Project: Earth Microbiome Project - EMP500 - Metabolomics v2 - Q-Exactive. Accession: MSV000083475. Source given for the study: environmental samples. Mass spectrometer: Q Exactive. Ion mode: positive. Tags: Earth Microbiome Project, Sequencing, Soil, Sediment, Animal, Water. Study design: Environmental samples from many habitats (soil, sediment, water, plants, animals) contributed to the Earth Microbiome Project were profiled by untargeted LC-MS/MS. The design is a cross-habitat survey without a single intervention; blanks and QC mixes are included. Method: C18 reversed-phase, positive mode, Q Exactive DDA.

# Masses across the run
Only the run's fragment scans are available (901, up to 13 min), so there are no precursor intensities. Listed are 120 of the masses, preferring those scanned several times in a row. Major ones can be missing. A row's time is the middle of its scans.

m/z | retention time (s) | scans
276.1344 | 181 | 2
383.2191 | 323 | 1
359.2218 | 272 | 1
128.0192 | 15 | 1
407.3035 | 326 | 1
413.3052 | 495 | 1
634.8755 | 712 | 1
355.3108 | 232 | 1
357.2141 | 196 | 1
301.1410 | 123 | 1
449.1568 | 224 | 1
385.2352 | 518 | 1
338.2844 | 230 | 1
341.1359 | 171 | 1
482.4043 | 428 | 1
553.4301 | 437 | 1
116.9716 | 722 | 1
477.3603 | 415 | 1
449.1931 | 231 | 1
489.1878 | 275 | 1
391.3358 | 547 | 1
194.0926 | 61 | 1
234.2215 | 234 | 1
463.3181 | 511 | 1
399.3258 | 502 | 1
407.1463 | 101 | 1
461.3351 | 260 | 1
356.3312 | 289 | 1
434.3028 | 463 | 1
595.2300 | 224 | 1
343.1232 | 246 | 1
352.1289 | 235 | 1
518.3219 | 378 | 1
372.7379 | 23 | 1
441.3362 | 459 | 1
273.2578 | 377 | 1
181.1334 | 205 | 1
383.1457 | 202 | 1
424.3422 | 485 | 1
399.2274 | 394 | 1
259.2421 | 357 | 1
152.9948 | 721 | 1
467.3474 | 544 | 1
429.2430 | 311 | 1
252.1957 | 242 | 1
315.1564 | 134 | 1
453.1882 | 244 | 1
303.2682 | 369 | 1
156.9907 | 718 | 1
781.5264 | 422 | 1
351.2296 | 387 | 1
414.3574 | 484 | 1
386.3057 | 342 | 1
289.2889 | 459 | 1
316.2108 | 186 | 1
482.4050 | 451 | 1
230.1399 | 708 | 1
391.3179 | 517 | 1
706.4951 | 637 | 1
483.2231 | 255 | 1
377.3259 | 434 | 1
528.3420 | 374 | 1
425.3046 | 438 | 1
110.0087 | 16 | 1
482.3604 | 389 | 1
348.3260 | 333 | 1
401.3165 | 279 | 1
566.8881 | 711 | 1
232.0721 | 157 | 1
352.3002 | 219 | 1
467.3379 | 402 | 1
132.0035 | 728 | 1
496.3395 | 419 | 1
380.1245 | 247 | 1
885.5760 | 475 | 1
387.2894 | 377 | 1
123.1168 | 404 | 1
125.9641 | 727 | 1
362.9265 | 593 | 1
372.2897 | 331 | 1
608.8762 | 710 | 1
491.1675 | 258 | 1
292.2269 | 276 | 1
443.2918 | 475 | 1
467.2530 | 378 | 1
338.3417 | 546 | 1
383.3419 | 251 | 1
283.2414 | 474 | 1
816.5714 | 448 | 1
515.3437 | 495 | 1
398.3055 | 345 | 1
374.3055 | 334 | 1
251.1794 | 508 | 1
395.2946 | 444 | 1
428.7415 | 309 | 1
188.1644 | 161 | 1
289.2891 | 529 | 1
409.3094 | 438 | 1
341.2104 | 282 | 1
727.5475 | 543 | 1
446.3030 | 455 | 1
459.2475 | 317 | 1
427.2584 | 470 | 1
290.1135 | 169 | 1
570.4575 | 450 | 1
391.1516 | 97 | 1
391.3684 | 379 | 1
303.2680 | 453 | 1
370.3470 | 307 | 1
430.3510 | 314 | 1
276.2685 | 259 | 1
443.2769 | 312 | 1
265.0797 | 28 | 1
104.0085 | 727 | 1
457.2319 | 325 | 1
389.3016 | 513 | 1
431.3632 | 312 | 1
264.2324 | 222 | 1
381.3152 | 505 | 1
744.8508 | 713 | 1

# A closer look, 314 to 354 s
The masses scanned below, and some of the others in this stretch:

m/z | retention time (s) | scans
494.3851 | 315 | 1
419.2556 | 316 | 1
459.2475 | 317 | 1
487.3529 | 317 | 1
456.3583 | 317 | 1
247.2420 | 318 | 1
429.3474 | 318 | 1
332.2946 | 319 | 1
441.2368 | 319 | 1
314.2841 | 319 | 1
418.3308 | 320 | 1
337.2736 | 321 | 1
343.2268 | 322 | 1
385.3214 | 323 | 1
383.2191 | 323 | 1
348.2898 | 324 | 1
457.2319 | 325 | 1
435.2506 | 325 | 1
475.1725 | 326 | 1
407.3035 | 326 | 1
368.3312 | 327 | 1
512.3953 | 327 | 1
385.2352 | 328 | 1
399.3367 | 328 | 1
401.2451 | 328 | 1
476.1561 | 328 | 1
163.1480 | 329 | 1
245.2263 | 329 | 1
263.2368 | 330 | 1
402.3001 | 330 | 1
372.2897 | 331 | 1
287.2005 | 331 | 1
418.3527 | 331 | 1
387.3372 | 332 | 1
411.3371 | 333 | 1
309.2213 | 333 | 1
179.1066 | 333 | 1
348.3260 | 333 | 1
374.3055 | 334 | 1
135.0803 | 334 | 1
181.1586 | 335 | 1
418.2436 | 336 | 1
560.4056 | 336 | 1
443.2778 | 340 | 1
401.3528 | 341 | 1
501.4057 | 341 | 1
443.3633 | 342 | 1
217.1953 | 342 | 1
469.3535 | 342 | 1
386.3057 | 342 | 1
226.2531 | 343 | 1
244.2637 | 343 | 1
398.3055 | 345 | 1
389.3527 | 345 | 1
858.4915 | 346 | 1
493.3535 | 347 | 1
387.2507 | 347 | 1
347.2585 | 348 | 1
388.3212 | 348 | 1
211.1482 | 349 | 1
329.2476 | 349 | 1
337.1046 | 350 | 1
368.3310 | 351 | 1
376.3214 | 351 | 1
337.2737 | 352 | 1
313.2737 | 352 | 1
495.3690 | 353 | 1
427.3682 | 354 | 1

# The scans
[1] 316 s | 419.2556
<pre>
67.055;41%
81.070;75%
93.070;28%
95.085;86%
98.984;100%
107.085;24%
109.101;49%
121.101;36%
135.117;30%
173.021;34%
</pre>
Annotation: Tentatively the lipid LPA O-18:3 (C21H39O6P, [M+H]+). Confidence 0.51.
Annotated peaks:
- 67.055 C5H7+
- 81.070 C6H9+
- 93.070 C7H9+
- 95.085 C7H11+
- 98.984 H4O4P+
- 107.085 C8H11+
- 109.101 C8H13+
- 135.117 C10H15+
- 173.021 C3H10O6P+

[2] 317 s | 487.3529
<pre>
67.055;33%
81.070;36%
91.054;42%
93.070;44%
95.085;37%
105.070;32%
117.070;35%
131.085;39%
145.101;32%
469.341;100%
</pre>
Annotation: Composition C29H47N2O4+; not identified further. Confidence 0.91.
Annotated peaks:
- 67.055 C5H7+
- 81.070 C6H9+
- 91.054 C7H7+
- 93.070 C7H9+
- 95.085 C7H11+
- 105.070 C8H9+
- 117.070 C9H9+
- 131.085 C10H11+
- 145.101 C11H13+
- 469.341 C29H45N2O3+ loss of H2O

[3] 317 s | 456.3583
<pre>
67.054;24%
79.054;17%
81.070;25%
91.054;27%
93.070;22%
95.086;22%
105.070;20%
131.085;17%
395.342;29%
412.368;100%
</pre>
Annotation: Precursor loses CO2 to 412.368. Ranked ion formulas (unconfirmed): C28H46N3O2+ 0.62. Top candidate: [M+H]+ of C28H45N3O2. Assuming C28H46N3O2+: fragment formulas: 412.368 C27H46N3+, 395.342 C27H43N2+, 131.085 C10H11+, 105.070 C8H9+, 95.086 C7H11+, 93.070 C7H9+, 91.054 C7H7+, 81.070 C6H9+, 79.054 C6H7+, 67.054 C5H7+.

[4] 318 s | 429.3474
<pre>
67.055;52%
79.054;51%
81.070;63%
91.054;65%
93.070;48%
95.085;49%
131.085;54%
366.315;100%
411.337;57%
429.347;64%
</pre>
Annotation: Formula only (level 4): C27H44N2O2, [M+H]+.
Annotated peaks:
- 67.055 C5H7+
- 79.054 C6H7+
- 81.070 C6H9+
- 91.054 C7H7+
- 93.070 C7H9+
- 95.085 C7H11+
- 131.085 C10H11+
- 366.315 C26H40N+ loss of CH5NO2
- 411.337 C27H43N2O+ loss of H2O
- 429.347 precursor

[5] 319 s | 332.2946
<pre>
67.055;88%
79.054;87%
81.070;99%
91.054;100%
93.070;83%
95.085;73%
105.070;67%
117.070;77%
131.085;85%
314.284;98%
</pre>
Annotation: Composition C22H38NO+; not identified further. Confidence 0.99.
Annotated peaks:
- 67.055 C5H7+
- 79.054 C6H7+
- 81.070 C6H9+
- 91.054 C7H7+
- 93.070 C7H9+
- 95.085 C7H11+
- 105.070 C8H9+
- 117.070 C9H9+
- 131.085 C10H11+
- 314.284 C22H36N+ loss of H2O

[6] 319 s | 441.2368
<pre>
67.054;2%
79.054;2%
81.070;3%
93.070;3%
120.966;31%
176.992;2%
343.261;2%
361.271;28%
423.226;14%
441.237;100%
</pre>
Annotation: Elutes with scan 1, and together they fit one molecule, C21H39O6P, as [M+H]+ there and [M+Na]+ here. The ion is then C21H39NaO6P+.
Annotated peaks:
- 67.054 C5H7+
- 79.054 C6H7+
- 81.070 C6H9+
- 93.070 C7H9+
- 176.992 C3H7NaO5P+
- 343.261 C21H36NaO2+ loss of H3PO4
- 361.271 C21H38NaO3+ loss of HPO3
- 423.226 C21H37NaO5P+ loss of H2O
- 441.237 precursor

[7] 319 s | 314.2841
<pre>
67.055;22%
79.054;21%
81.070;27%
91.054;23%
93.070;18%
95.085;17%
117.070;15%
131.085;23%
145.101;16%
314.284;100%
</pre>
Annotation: Ion formula probably C22H36N+. Confidence 0.84.
Annotated peaks:
- 67.055 C5H7+
- 79.054 C6H7+
- 81.070 C6H9+
- 91.054 C7H7+
- 93.070 C7H9+
- 95.085 C7H11+
- 117.070 C9H9+
- 131.085 C10H11+
- 145.101 C11H13+
- 314.284 precursor

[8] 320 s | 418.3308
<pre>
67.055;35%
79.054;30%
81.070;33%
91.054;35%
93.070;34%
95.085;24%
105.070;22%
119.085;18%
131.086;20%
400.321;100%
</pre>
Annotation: Composition C26H44NO3+; not identified further. Confidence 0.99.
Annotated peaks:
- 67.055 C5H7+
- 79.054 C6H7+
- 81.070 C6H9+
- 91.054 C7H7+
- 93.070 C7H9+
- 95.085 C7H11+
- 105.070 C8H9+
- 119.085 C9H11+
- 131.086 C10H11+
- 400.321 C26H42NO2+ loss of H2O

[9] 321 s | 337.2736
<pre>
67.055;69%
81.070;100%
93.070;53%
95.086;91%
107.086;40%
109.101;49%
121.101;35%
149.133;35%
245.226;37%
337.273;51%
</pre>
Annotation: Composition C21H37O3+; not identified further. Confidence 1.00.
Annotated peaks:
- 67.055 C5H7+
- 81.070 C6H9+
- 93.070 C7H9+
- 95.086 C7H11+
- 107.086 C8H11+
- 109.101 C8H13+
- 149.133 C11H17+
- 245.226 C18H29+ loss of C3H8O3
- 337.273 precursor

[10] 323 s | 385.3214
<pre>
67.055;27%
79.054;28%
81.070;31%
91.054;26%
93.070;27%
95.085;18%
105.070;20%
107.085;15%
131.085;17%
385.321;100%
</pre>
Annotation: Composition C25H41N2O+; not identified further. This ion alone may not settle the call. Confidence 0.90.
Annotated peaks:
- 67.055 C5H7+
- 79.054 C6H7+
- 81.070 C6H9+
- 91.054 C7H7+
- 93.070 C7H9+
- 95.085 C7H11+
- 105.070 C8H9+
- 107.085 C8H11+
- 131.085 C10H11+
- 385.321 precursor

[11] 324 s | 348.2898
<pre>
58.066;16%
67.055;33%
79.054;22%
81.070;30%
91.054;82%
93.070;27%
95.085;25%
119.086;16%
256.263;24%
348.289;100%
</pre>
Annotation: Composition C22H38NO2+; not identified further. Confidence 1.00.
Annotated peaks:
- 58.066 C3H8N+
- 67.055 C5H7+
- 79.054 C6H7+
- 81.070 C6H9+
- 91.054 C7H7+
- 93.070 C7H9+
- 95.085 C7H11+
- 119.086 C9H11+
- 256.263 C16H34NO+ loss of C6H4O
- 348.289 precursor

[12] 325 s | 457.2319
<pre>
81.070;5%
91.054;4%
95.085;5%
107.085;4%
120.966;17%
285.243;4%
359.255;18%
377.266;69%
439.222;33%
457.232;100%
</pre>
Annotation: Probably LPA 18:2, C21H39O7P, as [M+Na]+. This ion alone may not settle the call. Confidence 0.88.
Annotated peaks:
- 81.070 C6H9+
- 91.054 C7H7+
- 95.085 C7H11+
- 107.085 C8H11+
- 285.243 C17H33O3+
- 359.255 C21H36NaO3+ loss of H3PO4
- 377.266 C21H38NaO4+ loss of HPO3
- 439.222 C21H37NaO6P+ loss of H2O
- 457.232 precursor

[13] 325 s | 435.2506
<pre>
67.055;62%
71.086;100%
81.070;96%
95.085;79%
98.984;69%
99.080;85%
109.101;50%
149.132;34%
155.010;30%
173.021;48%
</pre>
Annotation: Comes out with scan 12, and the two masses fit one molecule, C21H39O7P, as [M+Na]+ there and [M+H]+ here. That would make the ion C21H40O7P+.
Annotated peaks:
- 67.055 C5H7+
- 71.086 C5H11+
- 81.070 C6H9+
- 95.085 C7H11+
- 98.984 H4O4P+
- 99.080 C6H11O+
- 109.101 C8H13+
- 149.132 C11H17+
- 155.010 C3H8O5P+
- 173.021 C3H10O6P+

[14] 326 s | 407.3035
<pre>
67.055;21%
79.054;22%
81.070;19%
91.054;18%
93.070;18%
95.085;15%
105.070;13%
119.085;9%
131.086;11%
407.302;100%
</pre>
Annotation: Small ions: 131.086 C10H11+, 119.085 C9H11+, 105.070 C8H9+, 95.085 C7H11+, 93.070 C7H9+, 91.054 C7H7+, 81.070 C6H9+, 79.054 C6H7+, 67.055 C5H7+. Often a marker: 91.054 (benzyl or tropylium); isomers are possible.

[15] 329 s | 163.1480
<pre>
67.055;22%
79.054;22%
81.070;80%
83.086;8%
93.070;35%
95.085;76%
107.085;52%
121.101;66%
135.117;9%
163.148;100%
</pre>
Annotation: Composition C12H19+; not identified further. Confidence 0.99.
Annotated peaks:
- 67.055 C5H7+ loss of C7H12
- 79.054 C6H7+ loss of C6H12
- 81.070 C6H9+ loss of C6H10
- 83.086 C6H11+ loss of C6H8
- 93.070 C7H9+ loss of C5H10
- 95.085 C7H11+ loss of C5H8
- 107.085 C8H11+ loss of C4H8
- 135.117 C10H15+ loss of C2H4
- 163.148 precursor

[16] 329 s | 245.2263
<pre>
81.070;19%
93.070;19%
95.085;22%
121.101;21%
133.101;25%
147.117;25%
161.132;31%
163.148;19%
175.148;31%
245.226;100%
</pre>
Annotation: Composition C18H29+; not identified further. Confidence 1.00.
Annotated peaks:
- 81.070 C6H9+
- 93.070 C7H9+
- 95.085 C7H11+
- 133.101 C10H13+
- 147.117 C11H15+ loss of C7H14
- 161.132 C12H17+ loss of C6H12
- 163.148 C12H19+ loss of C6H10
- 175.148 C13H19+ loss of C5H10
- 245.226 precursor

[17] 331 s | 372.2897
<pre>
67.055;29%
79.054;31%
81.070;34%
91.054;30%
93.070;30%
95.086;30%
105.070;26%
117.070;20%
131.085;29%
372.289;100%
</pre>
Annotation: Composition C24H38NO2+; not identified further. Confidence 1.00.
Annotated peaks:
- 67.055 C5H7+
- 79.054 C6H7+
- 81.070 C6H9+
- 91.054 C7H7+
- 93.070 C7H9+
- 95.086 C7H11+
- 105.070 C8H9+
- 117.070 C9H9+
- 131.085 C10H11+
- 372.289 precursor

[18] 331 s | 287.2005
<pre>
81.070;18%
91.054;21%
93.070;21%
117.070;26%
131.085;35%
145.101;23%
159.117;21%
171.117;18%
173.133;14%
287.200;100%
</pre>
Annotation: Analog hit: FA 20:5;O | [M+H-H2O]+ | delta -14.0157 | -CH2. That gives C19H27O2+. The link is tentative.
Annotated peaks:
- 81.070 C6H9+
- 91.054 C7H7+
- 93.070 C7H9+
- 117.070 C9H9+
- 131.085 C10H11+
- 145.101 C11H13+
- 159.117 C12H15+
- 171.117 C13H15+
- 173.133 C13H17+
- 287.200 precursor

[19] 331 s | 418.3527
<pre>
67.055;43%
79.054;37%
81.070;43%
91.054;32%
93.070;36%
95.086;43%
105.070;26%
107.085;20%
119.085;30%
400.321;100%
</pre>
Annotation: Ion formula probably C23H48NO5+. This ion alone may not settle the call. Confidence 0.86.
Annotated peaks:
- 67.055 C5H7+
- 79.054 C6H7+
- 81.070 C6H9+
- 91.054 C7H7+
- 93.070 C7H9+
- 95.086 C7H11+
- 105.070 C8H9+
- 107.085 C8H11+
- 119.085 C9H11+

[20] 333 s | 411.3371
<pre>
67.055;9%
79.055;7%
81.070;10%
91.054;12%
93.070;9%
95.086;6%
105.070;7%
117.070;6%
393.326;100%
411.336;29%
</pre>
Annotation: Ion formula probably C27H43N2O+. Confidence 0.84.
Possible structures for C27H42N2O [M+H]+ (probability):
- 0.10 OC1CN2CCCCCCC=CCC3=CC4CN5CCCCC=CCCC(C2)(C14)C35
- 0.90 something else
Annotated peaks:
- 67.055 C5H7+
- 79.055 C6H7+
- 81.070 C6H9+
- 91.054 C7H7+
- 93.070 C7H9+
- 95.086 C7H11+
- 105.070 C8H9+
- 117.070 C9H9+
- 393.326 C27H41N2+ loss of H2O
- 411.336 precursor

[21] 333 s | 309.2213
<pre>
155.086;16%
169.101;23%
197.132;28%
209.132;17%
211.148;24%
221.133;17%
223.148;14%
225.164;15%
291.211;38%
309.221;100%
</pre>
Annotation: Composition C22H29O+; not identified further. Confidence 0.92.
Annotated peaks:
- 155.086 C12H11+
- 169.101 C13H13+
- 197.132 C15H17+
- 209.132 C16H17+
- 211.148 C16H19+ loss of C6H10O
- 221.133 C17H17+ loss of C5H12O
- 223.148 C17H19+ loss of C5H10O
- 225.164 C17H21+ loss of C5H8O
- 291.211 C22H27+ loss of H2O
- 309.221 precursor

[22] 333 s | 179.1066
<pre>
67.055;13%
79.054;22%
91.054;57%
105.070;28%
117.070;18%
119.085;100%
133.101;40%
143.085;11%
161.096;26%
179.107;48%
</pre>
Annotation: Likely formula C11H14O2 ([M+H]+, ion C11H15O2+). Confidence 0.75.
Annotated peaks:
- 67.055 C5H7+
- 79.054 C6H7+
- 91.054 C7H7+ loss of C4H8O2
- 105.070 C8H9+ loss of C3H6O2
- 117.070 C9H9+ loss of C2H6O2
- 119.085 C9H11+ loss of C2H4O2
- 133.101 C10H13+ loss of CH2O2
- 143.085 C11H11+ loss of 2 H2O
- 161.096 C11H13O+ loss of H2O
- 179.107 precursor

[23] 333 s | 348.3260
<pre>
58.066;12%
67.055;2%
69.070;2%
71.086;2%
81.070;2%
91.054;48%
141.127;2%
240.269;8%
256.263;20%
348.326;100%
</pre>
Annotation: Composition C23H42NO+; not identified further. Confidence 1.00.
Annotated peaks:
- 58.066 C3H8N+
- 67.055 C5H7+
- 69.070 C5H9+
- 81.070 C6H9+
- 91.054 C7H7+
- 141.127 C9H17O+
- 240.269 C16H34N+
- 256.263 C16H34NO+ loss of C7H8
- 348.326 precursor

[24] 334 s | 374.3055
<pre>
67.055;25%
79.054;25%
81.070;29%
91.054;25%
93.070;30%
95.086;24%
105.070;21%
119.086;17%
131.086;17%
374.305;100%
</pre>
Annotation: Composition C24H40NO2+; not identified further. Confidence 0.99.
Annotated peaks:
- 67.055 C5H7+
- 79.054 C6H7+
- 81.070 C6H9+
- 91.054 C7H7+
- 93.070 C7H9+
- 95.086 C7H11+
- 105.070 C8H9+
- 119.086 C9H11+
- 131.086 C10H11+
- 374.305 precursor

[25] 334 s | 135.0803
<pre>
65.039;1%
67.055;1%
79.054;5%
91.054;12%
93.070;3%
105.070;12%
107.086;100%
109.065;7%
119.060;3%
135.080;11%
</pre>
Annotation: Likely formula C9H10O ([M+H]+, ion C9H11O+). Confidence 0.88.
Possible structures for C9H10O [M+H]+ (probability):
- 0.15 3,4-Dimethylbenzaldehyde, Cc1ccc(C=O)cc1C
- 0.07 2,4-Dimethylbenzaldehyde, Cc1ccc(C=O)c(C)c1
- 0.04 3,5-Dimethylbenzaldehyde, Cc1cc(C)cc(C=O)c1
- 0.74 something else
Annotated peaks:
- 79.054 C6H7+ loss of C3H4O
- 91.054 C7H7+ loss of C2H4O
- 105.070 C8H9+ loss of CH2O
- 107.086 C8H11+ loss of CO
- 109.065 C7H9O+ loss of C2H2
- 135.080 precursor

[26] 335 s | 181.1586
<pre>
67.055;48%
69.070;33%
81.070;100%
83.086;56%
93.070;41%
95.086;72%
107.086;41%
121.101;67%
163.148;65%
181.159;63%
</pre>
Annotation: Composition C12H21O+; not identified further. Confidence 1.00.
Annotated peaks:
- 67.055 C5H7+
- 69.070 C5H9+
- 81.070 C6H9+
- 83.086 C6H11+ loss of C6H10O
- 93.070 C7H9+ loss of C5H12O
- 95.086 C7H11+ loss of C5H10O
- 107.086 C8H11+ loss of C4H10O
- 163.148 C12H19+ loss of H2O
- 181.159 precursor

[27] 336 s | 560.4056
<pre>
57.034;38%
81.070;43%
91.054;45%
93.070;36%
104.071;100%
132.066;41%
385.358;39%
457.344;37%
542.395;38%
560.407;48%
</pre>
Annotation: Composition C32H54N3O5+; not identified further. Confidence 0.96.
Annotated peaks:
- 57.034 C3H5O+
- 81.070 C6H9+
- 91.054 C7H7+
- 93.070 C7H9+
- 104.071 C4H10NO2+
- 132.066 C5H10NO3+
- 385.358 C26H45N2+
- 457.344 C28H45N2O3+
- 542.395 C32H52N3O4+ loss of H2O
- 560.407 precursor

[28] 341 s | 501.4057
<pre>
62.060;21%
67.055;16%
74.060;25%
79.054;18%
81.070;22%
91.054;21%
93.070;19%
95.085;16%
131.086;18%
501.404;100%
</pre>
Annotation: Ion formula probably C31H53N2O3+. Confidence 0.70.
Annotated peaks:
- 62.060 C2H8NO+
- 67.055 C5H7+
- 74.060 C3H8NO+
- 79.054 C6H7+
- 81.070 C6H9+
- 91.054 C7H7+
- 93.070 C7H9+
- 95.085 C7H11+
- 131.086 C10H11+
- 501.404 precursor

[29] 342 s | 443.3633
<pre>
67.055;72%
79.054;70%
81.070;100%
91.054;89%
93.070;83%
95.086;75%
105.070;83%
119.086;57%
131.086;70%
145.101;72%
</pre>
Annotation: Ion formula probably C28H47N2O2+. Confidence 0.63.
Annotated peaks:
- 67.055 C5H7+
- 79.054 C6H7+
- 81.070 C6H9+
- 91.054 C7H7+
- 93.070 C7H9+
- 95.086 C7H11+
- 105.070 C8H9+
- 119.086 C9H11+
- 131.086 C10H11+
- 145.101 C11H13+

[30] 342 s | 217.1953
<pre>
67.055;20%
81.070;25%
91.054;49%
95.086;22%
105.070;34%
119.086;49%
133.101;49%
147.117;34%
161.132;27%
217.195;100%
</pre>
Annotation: Composition C16H25+; not identified further. Confidence 0.99.
Annotated peaks:
- 67.055 C5H7+
- 81.070 C6H9+
- 91.054 C7H7+
- 95.086 C7H11+
- 105.070 C8H9+
- 119.086 C9H11+ loss of C7H14
- 133.101 C10H13+ loss of C6H12
- 147.117 C11H15+ loss of C5H10
- 161.132 C12H17+ loss of C4H8
- 217.195 precursor

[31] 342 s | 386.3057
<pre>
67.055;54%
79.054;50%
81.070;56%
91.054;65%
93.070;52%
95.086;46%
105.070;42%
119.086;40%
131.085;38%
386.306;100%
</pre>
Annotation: Composition C25H40NO2+; not identified further. Confidence 0.97.
Annotated peaks:
- 67.055 C5H7+
- 79.054 C6H7+
- 81.070 C6H9+
- 91.054 C7H7+
- 93.070 C7H9+
- 95.086 C7H11+
- 105.070 C8H9+
- 119.086 C9H11+
- 131.085 C10H11+
- 386.306 precursor

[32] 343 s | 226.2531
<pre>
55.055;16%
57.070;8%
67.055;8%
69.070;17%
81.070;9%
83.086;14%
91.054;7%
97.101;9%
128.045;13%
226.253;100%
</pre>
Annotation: Likely formula C15H31N ([M+H]+, ion C15H32N+). Confidence 0.82.
Annotated peaks:
- 55.055 C4H7+
- 57.070 C4H9+
- 67.055 C5H7+
- 69.070 C5H9+
- 81.070 C6H9+
- 83.086 C6H11+
- 97.101 C7H13+
- 226.253 precursor

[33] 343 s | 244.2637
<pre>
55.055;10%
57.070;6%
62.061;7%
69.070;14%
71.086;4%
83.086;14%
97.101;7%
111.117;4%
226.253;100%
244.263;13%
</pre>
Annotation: Tentatively the lipid SPB 15:0;O (C15H33NO, [M+H]+). Confidence 0.57.
Annotated peaks:
- 55.055 C4H7+
- 57.070 C4H9+
- 62.061 C2H8NO+
- 69.070 C5H9+
- 83.086 C6H11+
- 97.101 C7H13+
- 226.253 C15H32N+ loss of H2O
- 244.263 precursor

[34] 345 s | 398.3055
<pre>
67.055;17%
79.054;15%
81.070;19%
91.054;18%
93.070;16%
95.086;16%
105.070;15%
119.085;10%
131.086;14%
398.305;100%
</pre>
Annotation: Composition C26H40NO2+; not identified further. Confidence 0.99.
Annotated peaks:
- 67.055 C5H7+
- 79.054 C6H7+
- 81.070 C6H9+
- 91.054 C7H7+
- 93.070 C7H9+
- 95.086 C7H11+
- 105.070 C8H9+
- 119.085 C9H11+
- 131.086 C10H11+
- 398.305 precursor

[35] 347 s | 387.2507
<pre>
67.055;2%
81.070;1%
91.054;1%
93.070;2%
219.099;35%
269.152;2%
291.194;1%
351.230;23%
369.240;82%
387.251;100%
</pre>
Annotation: Composition C22H36NaO4+; not identified further. Confidence 0.99.
Possible structures for C22H36O4 [M+Na]+ (probability):
- 0.14 Ciprostene (calcium salt), CCCCCC(O)C=CC1C(O)CC2(C)CC(=CCCCC(=O)O)CC12
- 0.86 something else
Annotated peaks:
- 219.099 C11H16NaO3+
- 369.240 C22H34NaO3+ loss of H2O
- 387.251 precursor

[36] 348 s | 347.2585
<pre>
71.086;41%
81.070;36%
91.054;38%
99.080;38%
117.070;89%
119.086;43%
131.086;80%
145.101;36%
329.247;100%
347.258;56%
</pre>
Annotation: Composition C22H35O3+; not identified further. Confidence 1.00.
Annotated peaks:
- 71.086 C5H11+
- 81.070 C6H9+
- 91.054 C7H7+
- 99.080 C6H11O+
- 117.070 C9H9+
- 119.086 C9H11+
- 131.086 C10H11+
- 145.101 C11H13+
- 329.247 C22H33O2+ loss of H2O
- 347.258 precursor

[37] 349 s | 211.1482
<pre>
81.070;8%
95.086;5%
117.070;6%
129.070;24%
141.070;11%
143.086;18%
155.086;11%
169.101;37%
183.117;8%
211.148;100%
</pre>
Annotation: Composition C16H19+; not identified further. Confidence 0.99.
Annotated peaks:
- 81.070 C6H9+
- 95.086 C7H11+
- 117.070 C9H9+ loss of C7H10
- 129.070 C10H9+ loss of C6H10
- 141.070 C11H9+ loss of C5H10
- 143.086 C11H11+ loss of C5H8
- 155.086 C12H11+ loss of C4H8
- 169.101 C13H13+ loss of C3H6
- 183.117 C14H15+ loss of C2H4
- 211.148 precursor

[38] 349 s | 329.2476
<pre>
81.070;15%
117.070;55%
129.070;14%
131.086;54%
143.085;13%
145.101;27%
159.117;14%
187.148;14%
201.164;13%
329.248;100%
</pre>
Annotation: Composition C22H33O2+; not identified further. Confidence 1.00.
Annotated peaks:
- 81.070 C6H9+
- 117.070 C9H9+
- 129.070 C10H9+
- 131.086 C10H11+
- 143.085 C11H11+
- 145.101 C11H13+
- 159.117 C12H15+
- 187.148 C14H19+
- 201.164 C15H21+
- 329.248 precursor

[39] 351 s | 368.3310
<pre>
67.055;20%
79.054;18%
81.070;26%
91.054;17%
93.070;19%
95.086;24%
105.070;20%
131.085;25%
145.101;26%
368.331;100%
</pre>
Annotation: Ion formula probably C26H42N+. Confidence 0.68.
Annotated peaks:
- 67.055 C5H7+
- 79.054 C6H7+
- 81.070 C6H9+
- 91.054 C7H7+
- 93.070 C7H9+
- 95.086 C7H11+
- 105.070 C8H9+
- 131.085 C10H11+
- 145.101 C11H13+
- 368.331 precursor

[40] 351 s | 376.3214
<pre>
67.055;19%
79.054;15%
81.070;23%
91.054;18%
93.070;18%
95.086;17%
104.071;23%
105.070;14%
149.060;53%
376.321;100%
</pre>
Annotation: Composition C24H42NO2+; not identified further. Confidence 1.00.
Annotated peaks:
- 67.055 C5H7+
- 79.054 C6H7+
- 81.070 C6H9+
- 91.054 C7H7+
- 93.070 C7H9+
- 95.086 C7H11+
- 104.071 C4H10NO2+
- 105.070 C8H9+
- 149.060 C9H9O2+
- 376.321 precursor

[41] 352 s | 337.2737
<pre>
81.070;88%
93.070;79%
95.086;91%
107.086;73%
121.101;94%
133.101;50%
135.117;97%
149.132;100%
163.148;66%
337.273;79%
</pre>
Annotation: Composition C21H37O3+; not identified further. Confidence 1.00.
Annotated peaks:
- 81.070 C6H9+
- 93.070 C7H9+
- 95.086 C7H11+
- 107.086 C8H11+
- 133.101 C10H13+
- 135.117 C10H15+
- 149.132 C11H17+
- 163.148 C12H19+
- 337.273 precursor

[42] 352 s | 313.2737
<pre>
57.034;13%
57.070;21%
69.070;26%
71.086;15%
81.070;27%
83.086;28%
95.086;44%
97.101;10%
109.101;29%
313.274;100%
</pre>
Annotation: Likely formula C19H36O3 ([M+H]+, ion C19H37O3+). Confidence 0.79.
Annotated peaks:
- 57.034 C3H5O+
- 57.070 C4H9+
- 69.070 C5H9+
- 71.086 C5H11+
- 81.070 C6H9+
- 83.086 C6H11+
- 95.086 C7H11+
- 97.101 C7H13+
- 109.101 C8H13+
- 313.274 precursor

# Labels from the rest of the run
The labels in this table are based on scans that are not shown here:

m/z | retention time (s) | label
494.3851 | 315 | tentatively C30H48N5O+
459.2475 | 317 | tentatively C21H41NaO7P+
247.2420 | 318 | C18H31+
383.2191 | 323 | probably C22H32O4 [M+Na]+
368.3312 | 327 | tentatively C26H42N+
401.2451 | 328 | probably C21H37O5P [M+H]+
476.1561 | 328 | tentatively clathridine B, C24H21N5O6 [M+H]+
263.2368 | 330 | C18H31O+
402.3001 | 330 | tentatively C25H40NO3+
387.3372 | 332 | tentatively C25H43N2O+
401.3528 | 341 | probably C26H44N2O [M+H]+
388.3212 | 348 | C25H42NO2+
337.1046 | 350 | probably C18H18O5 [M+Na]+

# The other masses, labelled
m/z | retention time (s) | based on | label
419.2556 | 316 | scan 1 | tentatively LPA O-18:3, C21H39O6P [M+H]+
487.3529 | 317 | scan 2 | C29H47N2O4+
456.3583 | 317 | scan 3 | unknown
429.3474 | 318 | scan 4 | probably C27H44N2O2 [M+H]+
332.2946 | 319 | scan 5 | C22H38NO+
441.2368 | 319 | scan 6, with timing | probably [M+Na]+ of the molecule that gives 419.2556 (tentatively LPA O-18:3)
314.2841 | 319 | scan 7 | tentatively C22H36N+
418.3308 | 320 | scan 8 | C26H44NO3+
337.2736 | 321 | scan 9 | C21H37O3+
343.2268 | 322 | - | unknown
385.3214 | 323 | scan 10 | probably C25H41N2O+
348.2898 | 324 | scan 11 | C22H38NO2+
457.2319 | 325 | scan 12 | likely LPA 18:2, C21H39O7P [M+Na]+
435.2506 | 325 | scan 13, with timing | probably [M+H]+ of the molecule that gives 457.2319 (likely LPA 18:2)
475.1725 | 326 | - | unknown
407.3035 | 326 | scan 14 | unknown
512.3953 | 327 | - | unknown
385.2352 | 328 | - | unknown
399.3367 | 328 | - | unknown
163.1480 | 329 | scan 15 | C12H19+
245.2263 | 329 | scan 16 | C18H29+
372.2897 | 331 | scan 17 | C24H38NO2+
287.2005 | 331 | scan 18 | C19H27O2+
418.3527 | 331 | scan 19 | tentatively C23H48NO5+
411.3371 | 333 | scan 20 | tentatively C27H43N2O+
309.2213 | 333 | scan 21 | C22H29O+
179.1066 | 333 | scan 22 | probably C11H14O2 [M+H]+
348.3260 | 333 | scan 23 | C23H42NO+
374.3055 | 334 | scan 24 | C24H40NO2+
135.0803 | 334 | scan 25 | probably C9H10O [M+H]+
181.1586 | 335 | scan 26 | C12H21O+
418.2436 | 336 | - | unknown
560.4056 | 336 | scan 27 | C32H54N3O5+
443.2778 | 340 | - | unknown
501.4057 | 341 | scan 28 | tentatively C31H53N2O3+
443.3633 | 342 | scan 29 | tentatively C28H47N2O2+
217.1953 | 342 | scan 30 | C16H25+
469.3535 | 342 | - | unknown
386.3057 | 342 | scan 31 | C25H40NO2+
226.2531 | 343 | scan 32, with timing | probably [M+H-H2O]+ of the molecule that gives 244.2637 (tentatively SPB 15:0;O)
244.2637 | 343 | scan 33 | tentatively SPB 15:0;O, C15H33NO [M+H]+
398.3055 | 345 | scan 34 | C26H40NO2+
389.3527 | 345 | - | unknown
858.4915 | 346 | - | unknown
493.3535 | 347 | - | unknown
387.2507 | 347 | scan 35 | C22H36NaO4+
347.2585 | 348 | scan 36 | C22H35O3+
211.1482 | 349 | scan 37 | C16H19+
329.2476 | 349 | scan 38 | C22H33O2+
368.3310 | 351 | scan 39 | tentatively C26H42N+
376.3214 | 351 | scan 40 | C24H42NO2+
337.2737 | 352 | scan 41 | C21H37O3+
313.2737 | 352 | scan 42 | probably C19H36O3 [M+H]+
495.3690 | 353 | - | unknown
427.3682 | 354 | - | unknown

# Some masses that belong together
- At 316 s, 2 masses probably come from one molecule, tentatively LPA O-18:3 (C21H39O6P): 419.2556 [M+H]+ and 441.2368 [M+Na]+.
- At 325 s, 2 masses probably come from one molecule, likely LPA 18:2 (C21H39O7P): 457.2319 [M+Na]+ and 435.2506 [M+H]+.
- At 343 s, 2 masses probably come from one molecule, tentatively SPB 15:0;O (C15H33NO): 244.2637 [M+H]+ and 226.2531 [M+H-H2O]+.